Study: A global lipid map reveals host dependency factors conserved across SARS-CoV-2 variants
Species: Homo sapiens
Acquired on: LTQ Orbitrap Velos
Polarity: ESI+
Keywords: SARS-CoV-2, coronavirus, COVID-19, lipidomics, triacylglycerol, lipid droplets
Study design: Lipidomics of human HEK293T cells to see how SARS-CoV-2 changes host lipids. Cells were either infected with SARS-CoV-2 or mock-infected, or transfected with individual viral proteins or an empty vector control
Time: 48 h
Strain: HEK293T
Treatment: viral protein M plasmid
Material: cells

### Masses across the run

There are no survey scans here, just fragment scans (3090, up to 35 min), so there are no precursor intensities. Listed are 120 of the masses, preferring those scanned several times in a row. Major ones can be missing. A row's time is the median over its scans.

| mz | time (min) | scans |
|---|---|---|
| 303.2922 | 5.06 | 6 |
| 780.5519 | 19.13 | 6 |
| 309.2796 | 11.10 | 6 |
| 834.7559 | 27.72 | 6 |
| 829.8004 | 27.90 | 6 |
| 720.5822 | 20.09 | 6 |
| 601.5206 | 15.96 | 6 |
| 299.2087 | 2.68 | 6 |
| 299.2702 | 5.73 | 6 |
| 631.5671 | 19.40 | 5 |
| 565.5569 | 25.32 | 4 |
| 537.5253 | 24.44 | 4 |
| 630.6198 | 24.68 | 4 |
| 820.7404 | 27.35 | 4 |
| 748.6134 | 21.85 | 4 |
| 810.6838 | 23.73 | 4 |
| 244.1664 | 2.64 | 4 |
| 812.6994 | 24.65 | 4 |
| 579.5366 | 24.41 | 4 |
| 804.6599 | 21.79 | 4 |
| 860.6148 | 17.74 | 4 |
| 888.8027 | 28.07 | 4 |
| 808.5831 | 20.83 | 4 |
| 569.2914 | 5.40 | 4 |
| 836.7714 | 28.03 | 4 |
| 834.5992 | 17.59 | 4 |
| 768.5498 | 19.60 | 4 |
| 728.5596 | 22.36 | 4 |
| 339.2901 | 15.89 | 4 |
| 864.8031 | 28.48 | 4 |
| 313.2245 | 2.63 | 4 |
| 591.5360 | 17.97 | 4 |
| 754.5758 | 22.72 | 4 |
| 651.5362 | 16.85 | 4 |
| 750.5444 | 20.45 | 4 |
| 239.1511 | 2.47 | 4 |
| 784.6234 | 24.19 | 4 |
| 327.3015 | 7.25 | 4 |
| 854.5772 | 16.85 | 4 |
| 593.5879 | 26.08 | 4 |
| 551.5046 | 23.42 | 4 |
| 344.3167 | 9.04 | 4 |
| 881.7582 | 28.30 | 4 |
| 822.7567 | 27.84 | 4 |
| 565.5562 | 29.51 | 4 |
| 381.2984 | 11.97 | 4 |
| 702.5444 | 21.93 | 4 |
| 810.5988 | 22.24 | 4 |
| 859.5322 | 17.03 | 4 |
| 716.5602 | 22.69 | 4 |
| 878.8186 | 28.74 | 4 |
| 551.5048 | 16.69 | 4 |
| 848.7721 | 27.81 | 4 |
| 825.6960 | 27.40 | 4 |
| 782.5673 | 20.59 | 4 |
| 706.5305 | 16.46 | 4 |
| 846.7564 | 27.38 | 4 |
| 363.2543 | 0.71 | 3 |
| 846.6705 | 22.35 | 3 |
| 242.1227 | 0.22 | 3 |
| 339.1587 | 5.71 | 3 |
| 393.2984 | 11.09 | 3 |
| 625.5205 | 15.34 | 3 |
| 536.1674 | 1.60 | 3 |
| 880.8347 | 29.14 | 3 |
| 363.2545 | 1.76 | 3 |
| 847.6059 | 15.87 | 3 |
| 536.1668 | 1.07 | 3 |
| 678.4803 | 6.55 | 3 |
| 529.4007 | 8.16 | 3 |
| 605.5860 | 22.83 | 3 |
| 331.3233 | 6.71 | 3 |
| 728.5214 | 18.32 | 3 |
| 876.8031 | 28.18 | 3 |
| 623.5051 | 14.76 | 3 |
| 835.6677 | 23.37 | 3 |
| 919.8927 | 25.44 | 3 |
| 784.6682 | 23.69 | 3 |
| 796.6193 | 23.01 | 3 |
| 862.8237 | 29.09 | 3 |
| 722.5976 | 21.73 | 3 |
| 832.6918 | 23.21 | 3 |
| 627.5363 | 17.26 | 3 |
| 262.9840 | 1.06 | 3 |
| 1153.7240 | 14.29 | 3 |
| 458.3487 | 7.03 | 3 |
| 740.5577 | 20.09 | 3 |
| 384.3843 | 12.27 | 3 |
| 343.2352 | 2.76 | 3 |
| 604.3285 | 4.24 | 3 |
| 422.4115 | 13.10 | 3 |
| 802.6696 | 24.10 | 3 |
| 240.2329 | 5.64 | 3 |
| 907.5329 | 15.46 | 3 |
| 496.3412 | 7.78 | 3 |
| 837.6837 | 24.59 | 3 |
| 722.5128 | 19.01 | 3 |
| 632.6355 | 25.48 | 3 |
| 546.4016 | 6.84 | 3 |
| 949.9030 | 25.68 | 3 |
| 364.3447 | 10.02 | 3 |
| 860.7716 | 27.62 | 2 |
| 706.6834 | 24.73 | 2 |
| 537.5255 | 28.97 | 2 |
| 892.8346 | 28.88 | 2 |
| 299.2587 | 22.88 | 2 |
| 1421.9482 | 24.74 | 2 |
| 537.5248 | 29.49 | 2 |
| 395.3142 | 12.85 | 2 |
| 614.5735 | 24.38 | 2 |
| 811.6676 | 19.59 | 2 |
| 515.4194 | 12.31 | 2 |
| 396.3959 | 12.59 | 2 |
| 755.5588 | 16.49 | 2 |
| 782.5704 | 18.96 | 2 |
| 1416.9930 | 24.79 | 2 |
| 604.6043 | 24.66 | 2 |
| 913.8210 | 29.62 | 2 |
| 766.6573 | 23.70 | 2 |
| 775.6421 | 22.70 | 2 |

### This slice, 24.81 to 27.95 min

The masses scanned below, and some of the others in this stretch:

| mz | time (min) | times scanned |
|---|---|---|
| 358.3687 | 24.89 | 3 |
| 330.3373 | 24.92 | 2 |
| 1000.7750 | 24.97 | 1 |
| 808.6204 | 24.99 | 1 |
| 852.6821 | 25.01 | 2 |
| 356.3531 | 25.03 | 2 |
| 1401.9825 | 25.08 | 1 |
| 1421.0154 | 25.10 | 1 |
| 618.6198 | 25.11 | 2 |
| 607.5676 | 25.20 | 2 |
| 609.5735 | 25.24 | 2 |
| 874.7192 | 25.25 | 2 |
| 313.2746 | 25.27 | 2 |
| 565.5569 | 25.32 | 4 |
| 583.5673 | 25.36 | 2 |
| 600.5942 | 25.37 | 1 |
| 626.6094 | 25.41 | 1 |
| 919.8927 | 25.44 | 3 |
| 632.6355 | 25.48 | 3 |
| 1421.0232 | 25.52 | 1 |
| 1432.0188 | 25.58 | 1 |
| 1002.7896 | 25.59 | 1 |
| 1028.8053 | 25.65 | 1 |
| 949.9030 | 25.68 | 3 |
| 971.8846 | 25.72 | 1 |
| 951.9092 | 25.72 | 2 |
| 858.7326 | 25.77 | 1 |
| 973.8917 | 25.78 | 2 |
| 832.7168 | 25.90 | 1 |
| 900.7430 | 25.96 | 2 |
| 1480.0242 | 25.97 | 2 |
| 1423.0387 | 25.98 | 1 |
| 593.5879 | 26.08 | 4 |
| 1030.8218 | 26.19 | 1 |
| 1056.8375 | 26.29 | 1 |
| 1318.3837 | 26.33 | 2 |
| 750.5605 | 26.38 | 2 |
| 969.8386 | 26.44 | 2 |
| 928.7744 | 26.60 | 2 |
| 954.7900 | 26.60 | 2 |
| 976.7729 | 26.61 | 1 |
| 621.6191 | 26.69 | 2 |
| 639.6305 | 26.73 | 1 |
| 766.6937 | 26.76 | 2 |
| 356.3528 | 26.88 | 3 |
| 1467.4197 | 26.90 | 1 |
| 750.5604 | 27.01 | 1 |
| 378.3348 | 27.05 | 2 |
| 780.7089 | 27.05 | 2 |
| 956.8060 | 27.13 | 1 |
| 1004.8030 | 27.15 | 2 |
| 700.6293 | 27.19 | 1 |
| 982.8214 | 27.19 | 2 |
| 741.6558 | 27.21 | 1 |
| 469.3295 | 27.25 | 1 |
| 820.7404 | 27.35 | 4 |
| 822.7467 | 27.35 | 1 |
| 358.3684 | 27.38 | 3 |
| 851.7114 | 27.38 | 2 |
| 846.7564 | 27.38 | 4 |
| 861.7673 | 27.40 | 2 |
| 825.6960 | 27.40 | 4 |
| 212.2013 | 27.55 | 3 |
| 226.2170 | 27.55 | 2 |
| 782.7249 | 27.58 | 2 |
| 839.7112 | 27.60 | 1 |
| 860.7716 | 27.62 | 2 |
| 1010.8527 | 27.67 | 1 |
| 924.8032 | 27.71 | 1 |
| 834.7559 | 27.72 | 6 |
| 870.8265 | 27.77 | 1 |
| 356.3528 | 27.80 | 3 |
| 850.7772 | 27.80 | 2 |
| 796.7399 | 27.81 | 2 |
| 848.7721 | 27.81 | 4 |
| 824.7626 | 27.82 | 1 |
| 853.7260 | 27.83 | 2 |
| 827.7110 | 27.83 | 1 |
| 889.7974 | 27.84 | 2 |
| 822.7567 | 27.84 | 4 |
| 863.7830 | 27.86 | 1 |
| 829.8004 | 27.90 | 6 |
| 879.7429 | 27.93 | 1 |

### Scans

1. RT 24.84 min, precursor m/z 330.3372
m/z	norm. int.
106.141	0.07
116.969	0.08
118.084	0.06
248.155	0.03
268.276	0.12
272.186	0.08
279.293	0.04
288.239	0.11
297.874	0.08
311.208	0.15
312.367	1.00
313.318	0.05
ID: Ion formula C20H44NO2+; adduct and structure open. Some main peaks are unassigned, so the spectrum may be mixed.

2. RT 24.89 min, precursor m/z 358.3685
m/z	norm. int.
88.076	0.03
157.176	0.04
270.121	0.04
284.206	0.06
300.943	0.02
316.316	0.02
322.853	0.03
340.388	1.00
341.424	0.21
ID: Ion formula probably C22H48NO2+. Some main peaks are unassigned, so the spectrum may be mixed.

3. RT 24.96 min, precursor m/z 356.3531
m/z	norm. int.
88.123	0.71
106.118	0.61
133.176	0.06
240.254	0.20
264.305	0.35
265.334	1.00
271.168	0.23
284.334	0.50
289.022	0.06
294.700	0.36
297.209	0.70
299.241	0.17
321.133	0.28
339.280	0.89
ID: Ion formula C22H46NO2+; adduct and structure open. Some main peaks are unassigned, so the spectrum may be mixed.

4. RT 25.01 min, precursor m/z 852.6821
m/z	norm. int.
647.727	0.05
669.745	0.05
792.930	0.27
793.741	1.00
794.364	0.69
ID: Ion formula probably C48H96NNaO7P+. This scan alone may not settle the call. Some main peaks are unassigned, so the spectrum may be mixed.

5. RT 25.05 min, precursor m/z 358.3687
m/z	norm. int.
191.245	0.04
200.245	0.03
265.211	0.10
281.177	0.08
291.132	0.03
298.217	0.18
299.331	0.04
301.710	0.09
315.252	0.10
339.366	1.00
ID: Ion formula probably C22H48NO2+. Some main peaks are unassigned, so the spectrum may be mixed.

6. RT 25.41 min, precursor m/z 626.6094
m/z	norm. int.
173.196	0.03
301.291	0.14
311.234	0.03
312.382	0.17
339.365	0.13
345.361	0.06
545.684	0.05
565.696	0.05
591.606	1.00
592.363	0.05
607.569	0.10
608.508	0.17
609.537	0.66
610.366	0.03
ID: Ion formula probably C39H80NO4+. Some main peaks are unassigned, so the spectrum may be mixed.

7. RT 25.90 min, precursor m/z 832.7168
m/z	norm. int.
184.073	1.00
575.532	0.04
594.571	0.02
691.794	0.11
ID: Lipid: PC O-40:0 (C48H98NO7P, [M+H]+).
Peaks:
  184.073 = C5H15NO4P+

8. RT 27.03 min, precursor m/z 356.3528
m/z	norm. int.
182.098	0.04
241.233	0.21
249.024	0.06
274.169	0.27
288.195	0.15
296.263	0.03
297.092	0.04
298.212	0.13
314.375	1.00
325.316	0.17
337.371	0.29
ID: Ion formula probably C22H46NO2+. Some main peaks are unassigned, so the spectrum may be mixed.

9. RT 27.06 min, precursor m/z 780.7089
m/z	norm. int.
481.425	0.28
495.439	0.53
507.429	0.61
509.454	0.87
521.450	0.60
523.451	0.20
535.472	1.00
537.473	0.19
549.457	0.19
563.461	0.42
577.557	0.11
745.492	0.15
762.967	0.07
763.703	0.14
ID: Ion formula C48H94NO6+; adduct and structure open. This scan alone may not settle the call.

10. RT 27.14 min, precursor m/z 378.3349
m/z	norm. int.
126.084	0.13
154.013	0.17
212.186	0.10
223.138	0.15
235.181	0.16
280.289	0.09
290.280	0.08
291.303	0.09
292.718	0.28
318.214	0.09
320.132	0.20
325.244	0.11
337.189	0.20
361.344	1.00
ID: Ion formula C22H45NNaO2+; adduct and structure open. This ion alone may not settle the call. Some main peaks are unassigned, so the spectrum may be mixed.

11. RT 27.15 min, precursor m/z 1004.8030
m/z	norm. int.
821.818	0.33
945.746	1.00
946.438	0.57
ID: Ion formula C58H112NNaO8P+; adduct and structure open. This scan alone may not settle the call.

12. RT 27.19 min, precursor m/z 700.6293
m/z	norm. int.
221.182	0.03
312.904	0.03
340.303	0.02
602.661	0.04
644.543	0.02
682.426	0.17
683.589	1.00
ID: Ion formula probably C42H86NO4S+. This scan alone may not settle the call.

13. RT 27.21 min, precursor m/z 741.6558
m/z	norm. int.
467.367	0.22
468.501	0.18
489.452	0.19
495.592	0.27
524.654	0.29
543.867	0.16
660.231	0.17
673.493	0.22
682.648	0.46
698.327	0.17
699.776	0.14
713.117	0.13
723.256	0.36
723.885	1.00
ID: Ion formula probably C44H89N2O4S+. This ion alone may not settle the call.

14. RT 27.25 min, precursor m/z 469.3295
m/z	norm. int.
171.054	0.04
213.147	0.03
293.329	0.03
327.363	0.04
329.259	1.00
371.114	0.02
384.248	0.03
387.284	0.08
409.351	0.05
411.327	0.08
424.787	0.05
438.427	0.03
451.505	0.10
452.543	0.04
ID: Ion formula probably C28H46NaO4+. This scan alone may not settle the call. Some main peaks are unassigned, so the spectrum may be mixed.

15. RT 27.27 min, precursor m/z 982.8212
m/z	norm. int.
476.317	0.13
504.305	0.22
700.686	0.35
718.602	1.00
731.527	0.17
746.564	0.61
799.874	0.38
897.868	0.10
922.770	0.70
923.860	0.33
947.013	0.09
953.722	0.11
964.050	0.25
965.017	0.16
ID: Ion formula C58H113NO8P+; adduct and structure open. This ion alone may not settle the call.

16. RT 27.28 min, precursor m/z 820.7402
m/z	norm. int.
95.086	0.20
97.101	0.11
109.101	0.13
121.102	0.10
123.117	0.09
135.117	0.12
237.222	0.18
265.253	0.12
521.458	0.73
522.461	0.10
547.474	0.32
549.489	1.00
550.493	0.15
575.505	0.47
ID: triacylglycerol; TG 48:2; C51H94O6; [M+NH4]+.
Peaks:
  95.086 = C7H11+
  97.101 = C7H13+
  109.101 = C8H13+
  121.102 = C9H13+
  123.117 = C9H15+
  135.117 = C10H15+
  237.222 = C16H29O+
  265.253 = C18H33O+
  521.458 = C33H61O4+
  547.474 = C35H63O4+
  549.489 = C35H65O4+
  575.505 = C37H67O4+

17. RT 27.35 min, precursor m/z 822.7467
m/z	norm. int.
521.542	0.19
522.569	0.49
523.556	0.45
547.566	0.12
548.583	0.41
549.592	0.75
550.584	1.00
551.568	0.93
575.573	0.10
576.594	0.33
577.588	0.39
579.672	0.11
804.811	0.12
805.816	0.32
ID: Ion formula probably C51H98NO6+. What was isolated is the M+2 isotope of that ion.

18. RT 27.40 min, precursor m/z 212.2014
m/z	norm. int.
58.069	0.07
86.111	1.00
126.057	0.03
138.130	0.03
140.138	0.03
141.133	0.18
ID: Ion formula probably C13H26NO+. Some main peaks are unassigned, so the spectrum may be mixed.

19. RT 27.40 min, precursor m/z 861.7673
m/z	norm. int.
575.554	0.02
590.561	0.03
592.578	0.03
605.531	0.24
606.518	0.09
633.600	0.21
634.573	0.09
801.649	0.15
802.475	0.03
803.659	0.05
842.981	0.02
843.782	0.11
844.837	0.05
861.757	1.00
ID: Ion formula probably C53H101N2O6+. This ion alone may not settle the call.

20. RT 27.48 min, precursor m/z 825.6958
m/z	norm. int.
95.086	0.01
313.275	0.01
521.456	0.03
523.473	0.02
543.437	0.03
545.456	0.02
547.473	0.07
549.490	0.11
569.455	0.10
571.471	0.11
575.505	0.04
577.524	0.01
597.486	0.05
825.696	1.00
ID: Comes out with scan 16, and the two masses fit one molecule, C51H94O6, as [M+NH4]+ there and [M+Na]+ here. So this ion is probably C51H94NaO6+.
Peaks:
  95.086 = C7H11+
  313.275 = C19H37O3+
  549.490 = C35H65O4+
  569.455 = C35H62NaO4+
  575.505 = C37H67O4+
  597.486 = C37H66NaO4+
  825.696 = C51H94NaO6+ precursor

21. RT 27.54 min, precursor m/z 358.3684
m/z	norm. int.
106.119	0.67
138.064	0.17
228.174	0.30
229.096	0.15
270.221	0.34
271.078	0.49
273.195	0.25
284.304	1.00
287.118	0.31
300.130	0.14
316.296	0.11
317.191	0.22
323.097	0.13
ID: Ion formula probably C22H48NO2+.

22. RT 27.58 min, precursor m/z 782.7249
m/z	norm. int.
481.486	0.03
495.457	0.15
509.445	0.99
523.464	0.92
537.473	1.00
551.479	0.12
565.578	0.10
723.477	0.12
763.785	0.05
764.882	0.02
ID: Ion formula C48H96NO6+; adduct and structure open.

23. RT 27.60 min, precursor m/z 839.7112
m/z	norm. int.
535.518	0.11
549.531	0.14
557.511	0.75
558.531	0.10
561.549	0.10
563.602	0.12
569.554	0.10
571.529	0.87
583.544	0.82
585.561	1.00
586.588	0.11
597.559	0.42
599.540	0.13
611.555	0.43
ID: Ion formula probably C52H96NaO6+.
Peaks:
  569.554 = C36H73O4+
  571.529 = C35H71O5+

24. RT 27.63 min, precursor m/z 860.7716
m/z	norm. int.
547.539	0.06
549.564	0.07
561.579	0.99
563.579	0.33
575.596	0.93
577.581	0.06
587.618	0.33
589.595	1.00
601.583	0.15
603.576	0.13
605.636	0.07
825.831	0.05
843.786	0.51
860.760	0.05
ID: Ion formula probably C54H102NO6+.

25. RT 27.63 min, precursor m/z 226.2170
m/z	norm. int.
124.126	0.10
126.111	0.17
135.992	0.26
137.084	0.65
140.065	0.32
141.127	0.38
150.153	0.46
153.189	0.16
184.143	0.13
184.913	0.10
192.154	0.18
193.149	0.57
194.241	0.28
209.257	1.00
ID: Ion formula probably C14H28NO+. This scan alone may not settle the call. Some main peaks are unassigned, so the spectrum may be mixed.

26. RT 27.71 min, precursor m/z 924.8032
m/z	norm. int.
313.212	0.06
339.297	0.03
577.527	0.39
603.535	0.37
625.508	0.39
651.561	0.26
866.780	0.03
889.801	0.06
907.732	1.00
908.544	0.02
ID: Ion formula C59H106NO6+; adduct and structure open.

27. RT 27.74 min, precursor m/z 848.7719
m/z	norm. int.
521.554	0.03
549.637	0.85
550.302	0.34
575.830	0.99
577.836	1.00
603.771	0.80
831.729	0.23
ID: Ion formula probably C53H102NO6+. Some main peaks are unassigned, so the spectrum may be mixed.

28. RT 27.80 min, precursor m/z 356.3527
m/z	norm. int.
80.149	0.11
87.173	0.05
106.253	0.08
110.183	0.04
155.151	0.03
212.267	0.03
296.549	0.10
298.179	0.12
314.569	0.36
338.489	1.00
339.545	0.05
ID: Ion formula C22H46NO2+; adduct and structure open. Some main peaks are unassigned, so the spectrum may be mixed.

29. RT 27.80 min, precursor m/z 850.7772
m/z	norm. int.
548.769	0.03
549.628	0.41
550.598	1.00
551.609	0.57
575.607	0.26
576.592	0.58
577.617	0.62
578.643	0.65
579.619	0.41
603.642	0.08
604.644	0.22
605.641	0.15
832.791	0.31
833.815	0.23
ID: Ion formula probably C53H102NO6+. What was isolated is the M+2 isotope of that ion.

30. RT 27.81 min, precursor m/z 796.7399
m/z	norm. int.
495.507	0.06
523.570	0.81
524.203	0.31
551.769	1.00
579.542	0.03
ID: Ion formula C49H98NO6+; adduct and structure open. Some main peaks are unassigned, so the spectrum may be mixed.

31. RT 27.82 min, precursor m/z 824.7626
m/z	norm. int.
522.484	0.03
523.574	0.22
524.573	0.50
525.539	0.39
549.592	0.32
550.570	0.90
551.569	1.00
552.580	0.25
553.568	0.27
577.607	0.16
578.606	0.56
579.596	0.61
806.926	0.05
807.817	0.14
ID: Ion formula probably C51H100NO6+. What was isolated is the M+2 isotope of that ion.

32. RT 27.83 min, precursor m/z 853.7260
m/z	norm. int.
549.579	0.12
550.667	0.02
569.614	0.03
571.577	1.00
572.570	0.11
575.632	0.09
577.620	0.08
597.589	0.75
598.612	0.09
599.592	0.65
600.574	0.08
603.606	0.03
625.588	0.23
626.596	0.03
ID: Ion formula C53H98NaO6+; adduct and structure open. This scan alone may not settle the call.

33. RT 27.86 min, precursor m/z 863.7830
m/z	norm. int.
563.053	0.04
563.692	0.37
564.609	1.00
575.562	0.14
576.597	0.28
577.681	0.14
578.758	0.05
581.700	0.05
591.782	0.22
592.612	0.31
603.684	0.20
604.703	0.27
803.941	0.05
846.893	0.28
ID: Ion formula C53H103N2O6+; adduct and structure open. This ion alone may not settle the call.
Peaks:
  564.609 = C38H78NO+
  603.684 = C43H87+

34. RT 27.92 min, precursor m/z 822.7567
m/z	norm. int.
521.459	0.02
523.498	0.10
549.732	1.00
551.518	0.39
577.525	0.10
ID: Ion formula C51H100NO6+; adduct and structure open.

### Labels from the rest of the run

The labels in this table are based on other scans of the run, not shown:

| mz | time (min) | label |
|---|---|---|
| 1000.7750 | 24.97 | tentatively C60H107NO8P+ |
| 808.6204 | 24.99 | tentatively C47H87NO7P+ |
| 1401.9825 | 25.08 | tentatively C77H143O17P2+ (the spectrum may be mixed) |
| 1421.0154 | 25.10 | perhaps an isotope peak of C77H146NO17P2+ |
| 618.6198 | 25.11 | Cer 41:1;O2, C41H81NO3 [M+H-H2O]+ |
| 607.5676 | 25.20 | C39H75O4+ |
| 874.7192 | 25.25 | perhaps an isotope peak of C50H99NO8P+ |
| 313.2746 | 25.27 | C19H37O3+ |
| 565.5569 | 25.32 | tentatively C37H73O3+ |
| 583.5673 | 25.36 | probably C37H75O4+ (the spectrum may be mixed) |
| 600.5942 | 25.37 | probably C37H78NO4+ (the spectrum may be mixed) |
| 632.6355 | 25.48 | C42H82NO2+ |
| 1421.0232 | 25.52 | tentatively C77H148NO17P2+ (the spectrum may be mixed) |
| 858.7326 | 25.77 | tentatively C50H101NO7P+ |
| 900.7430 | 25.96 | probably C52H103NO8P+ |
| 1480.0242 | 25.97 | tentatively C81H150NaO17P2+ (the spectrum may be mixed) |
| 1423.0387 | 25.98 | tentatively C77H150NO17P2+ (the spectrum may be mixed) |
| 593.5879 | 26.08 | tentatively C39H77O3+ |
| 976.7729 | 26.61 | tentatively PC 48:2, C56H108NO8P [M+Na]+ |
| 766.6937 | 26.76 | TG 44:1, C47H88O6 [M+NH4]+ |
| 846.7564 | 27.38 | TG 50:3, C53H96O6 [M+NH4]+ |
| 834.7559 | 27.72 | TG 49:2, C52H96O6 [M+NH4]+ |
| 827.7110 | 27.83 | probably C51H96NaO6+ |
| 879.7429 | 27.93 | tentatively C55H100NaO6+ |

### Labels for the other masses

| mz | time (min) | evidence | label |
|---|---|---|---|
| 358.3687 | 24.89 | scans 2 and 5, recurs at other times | tentatively C22H48NO2+ (the spectrum may be mixed) (perhaps background, or a peak's tail) |
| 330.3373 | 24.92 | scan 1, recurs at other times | probably C20H44NO2+ (the spectrum may be mixed) (perhaps background, or a peak's tail) |
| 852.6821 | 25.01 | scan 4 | tentatively C48H96NNaO7P+ (the spectrum may be mixed) |
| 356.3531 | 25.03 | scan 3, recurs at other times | probably C22H46NO2+ (the spectrum may be mixed) (perhaps background, or a peak's tail) |
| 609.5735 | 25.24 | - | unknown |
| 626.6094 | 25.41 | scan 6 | tentatively C39H80NO4+ (the spectrum may be mixed) |
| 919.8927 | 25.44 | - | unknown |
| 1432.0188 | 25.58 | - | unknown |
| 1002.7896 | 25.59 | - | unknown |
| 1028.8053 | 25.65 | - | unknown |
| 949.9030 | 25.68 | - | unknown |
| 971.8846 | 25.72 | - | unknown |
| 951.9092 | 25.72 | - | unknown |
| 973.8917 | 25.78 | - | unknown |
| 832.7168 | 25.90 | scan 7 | PC O-40:0, C48H98NO7P [M+H]+ |
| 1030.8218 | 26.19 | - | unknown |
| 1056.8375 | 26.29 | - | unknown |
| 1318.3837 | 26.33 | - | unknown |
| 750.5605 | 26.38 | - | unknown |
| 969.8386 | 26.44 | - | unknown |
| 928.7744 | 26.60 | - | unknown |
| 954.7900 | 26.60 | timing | probably [M+H]+ of the molecule that gives 976.7729 (tentatively PC 48:2) |
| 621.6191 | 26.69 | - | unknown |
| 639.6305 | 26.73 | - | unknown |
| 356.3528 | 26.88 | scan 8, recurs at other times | tentatively C22H46NO2+ (the spectrum may be mixed) (perhaps background, or a peak's tail) |
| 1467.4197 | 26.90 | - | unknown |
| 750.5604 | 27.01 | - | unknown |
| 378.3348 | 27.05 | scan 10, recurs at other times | probably C22H45NNaO2+ (the spectrum may be mixed) (perhaps background, or a peak's tail) |
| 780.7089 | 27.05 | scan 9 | probably C48H94NO6+ |
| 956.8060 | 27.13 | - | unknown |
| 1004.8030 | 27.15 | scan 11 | probably C58H112NNaO8P+ |
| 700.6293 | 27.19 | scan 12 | tentatively C42H86NO4S+ |
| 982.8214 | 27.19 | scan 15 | probably C58H113NO8P+ |
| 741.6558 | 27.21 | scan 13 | tentatively C44H89N2O4S+ |
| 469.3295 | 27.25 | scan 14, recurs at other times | tentatively C28H46NaO4+ (the spectrum may be mixed) (perhaps background, or a peak's tail) |
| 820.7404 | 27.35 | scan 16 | TG 48:2, C51H94O6 [M+NH4]+ |
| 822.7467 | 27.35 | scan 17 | perhaps an isotope peak of C51H98NO6+ |
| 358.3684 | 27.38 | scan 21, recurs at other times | tentatively C22H48NO2+ (perhaps background, or a peak's tail) |
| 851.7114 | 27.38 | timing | probably [M+Na]+ of the molecule that gives 846.7564 (TG 50:3) |
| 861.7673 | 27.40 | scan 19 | tentatively C53H101N2O6+ |
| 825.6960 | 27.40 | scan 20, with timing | probably [M+Na]+ of the molecule that gives 820.7404 (TG 48:2) |
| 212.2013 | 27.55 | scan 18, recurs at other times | tentatively C13H26NO+ (the spectrum may be mixed) (perhaps background, or a peak's tail) |
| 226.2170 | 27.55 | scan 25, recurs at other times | tentatively C14H28NO+ (the spectrum may be mixed) (perhaps background, or a peak's tail) |
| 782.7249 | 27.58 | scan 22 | probably C48H96NO6+ |
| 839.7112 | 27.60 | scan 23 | tentatively C52H96NaO6+ |
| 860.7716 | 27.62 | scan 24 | tentatively C54H102NO6+ |
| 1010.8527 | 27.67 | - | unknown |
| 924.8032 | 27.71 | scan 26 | probably C59H106NO6+ |
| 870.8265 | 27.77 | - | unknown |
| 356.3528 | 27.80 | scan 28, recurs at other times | probably C22H46NO2+ (the spectrum may be mixed) (perhaps background, or a peak's tail) |
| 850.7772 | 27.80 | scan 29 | perhaps an isotope peak of C53H102NO6+ |
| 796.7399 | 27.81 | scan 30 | probably C49H98NO6+ (the spectrum may be mixed) |
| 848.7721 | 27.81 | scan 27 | tentatively C53H102NO6+ (the spectrum may be mixed) |
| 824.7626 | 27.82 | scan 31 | perhaps an isotope peak of C51H100NO6+ |
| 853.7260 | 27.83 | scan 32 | probably C53H98NaO6+ |
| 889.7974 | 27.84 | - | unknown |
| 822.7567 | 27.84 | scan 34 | probably C51H100NO6+ |
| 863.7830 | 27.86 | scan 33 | probably C53H103N2O6+ |
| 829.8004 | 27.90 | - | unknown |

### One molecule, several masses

- At 26.61 min, 2 masses probably come from one molecule, tentatively PC 48:2 (C56H108NO8P): 976.7729 [M+Na]+ and 954.7900 [M+H]+.
- At 27.35 min, 2 masses probably come from one molecule, TG 48:2 (C51H94O6): 820.7404 [M+NH4]+ and 825.6960 [M+Na]+.
- At 27.38 min, 2 masses probably come from one molecule, TG 50:3 (C53H96O6): 846.7564 [M+NH4]+ and 851.7114 [M+Na]+.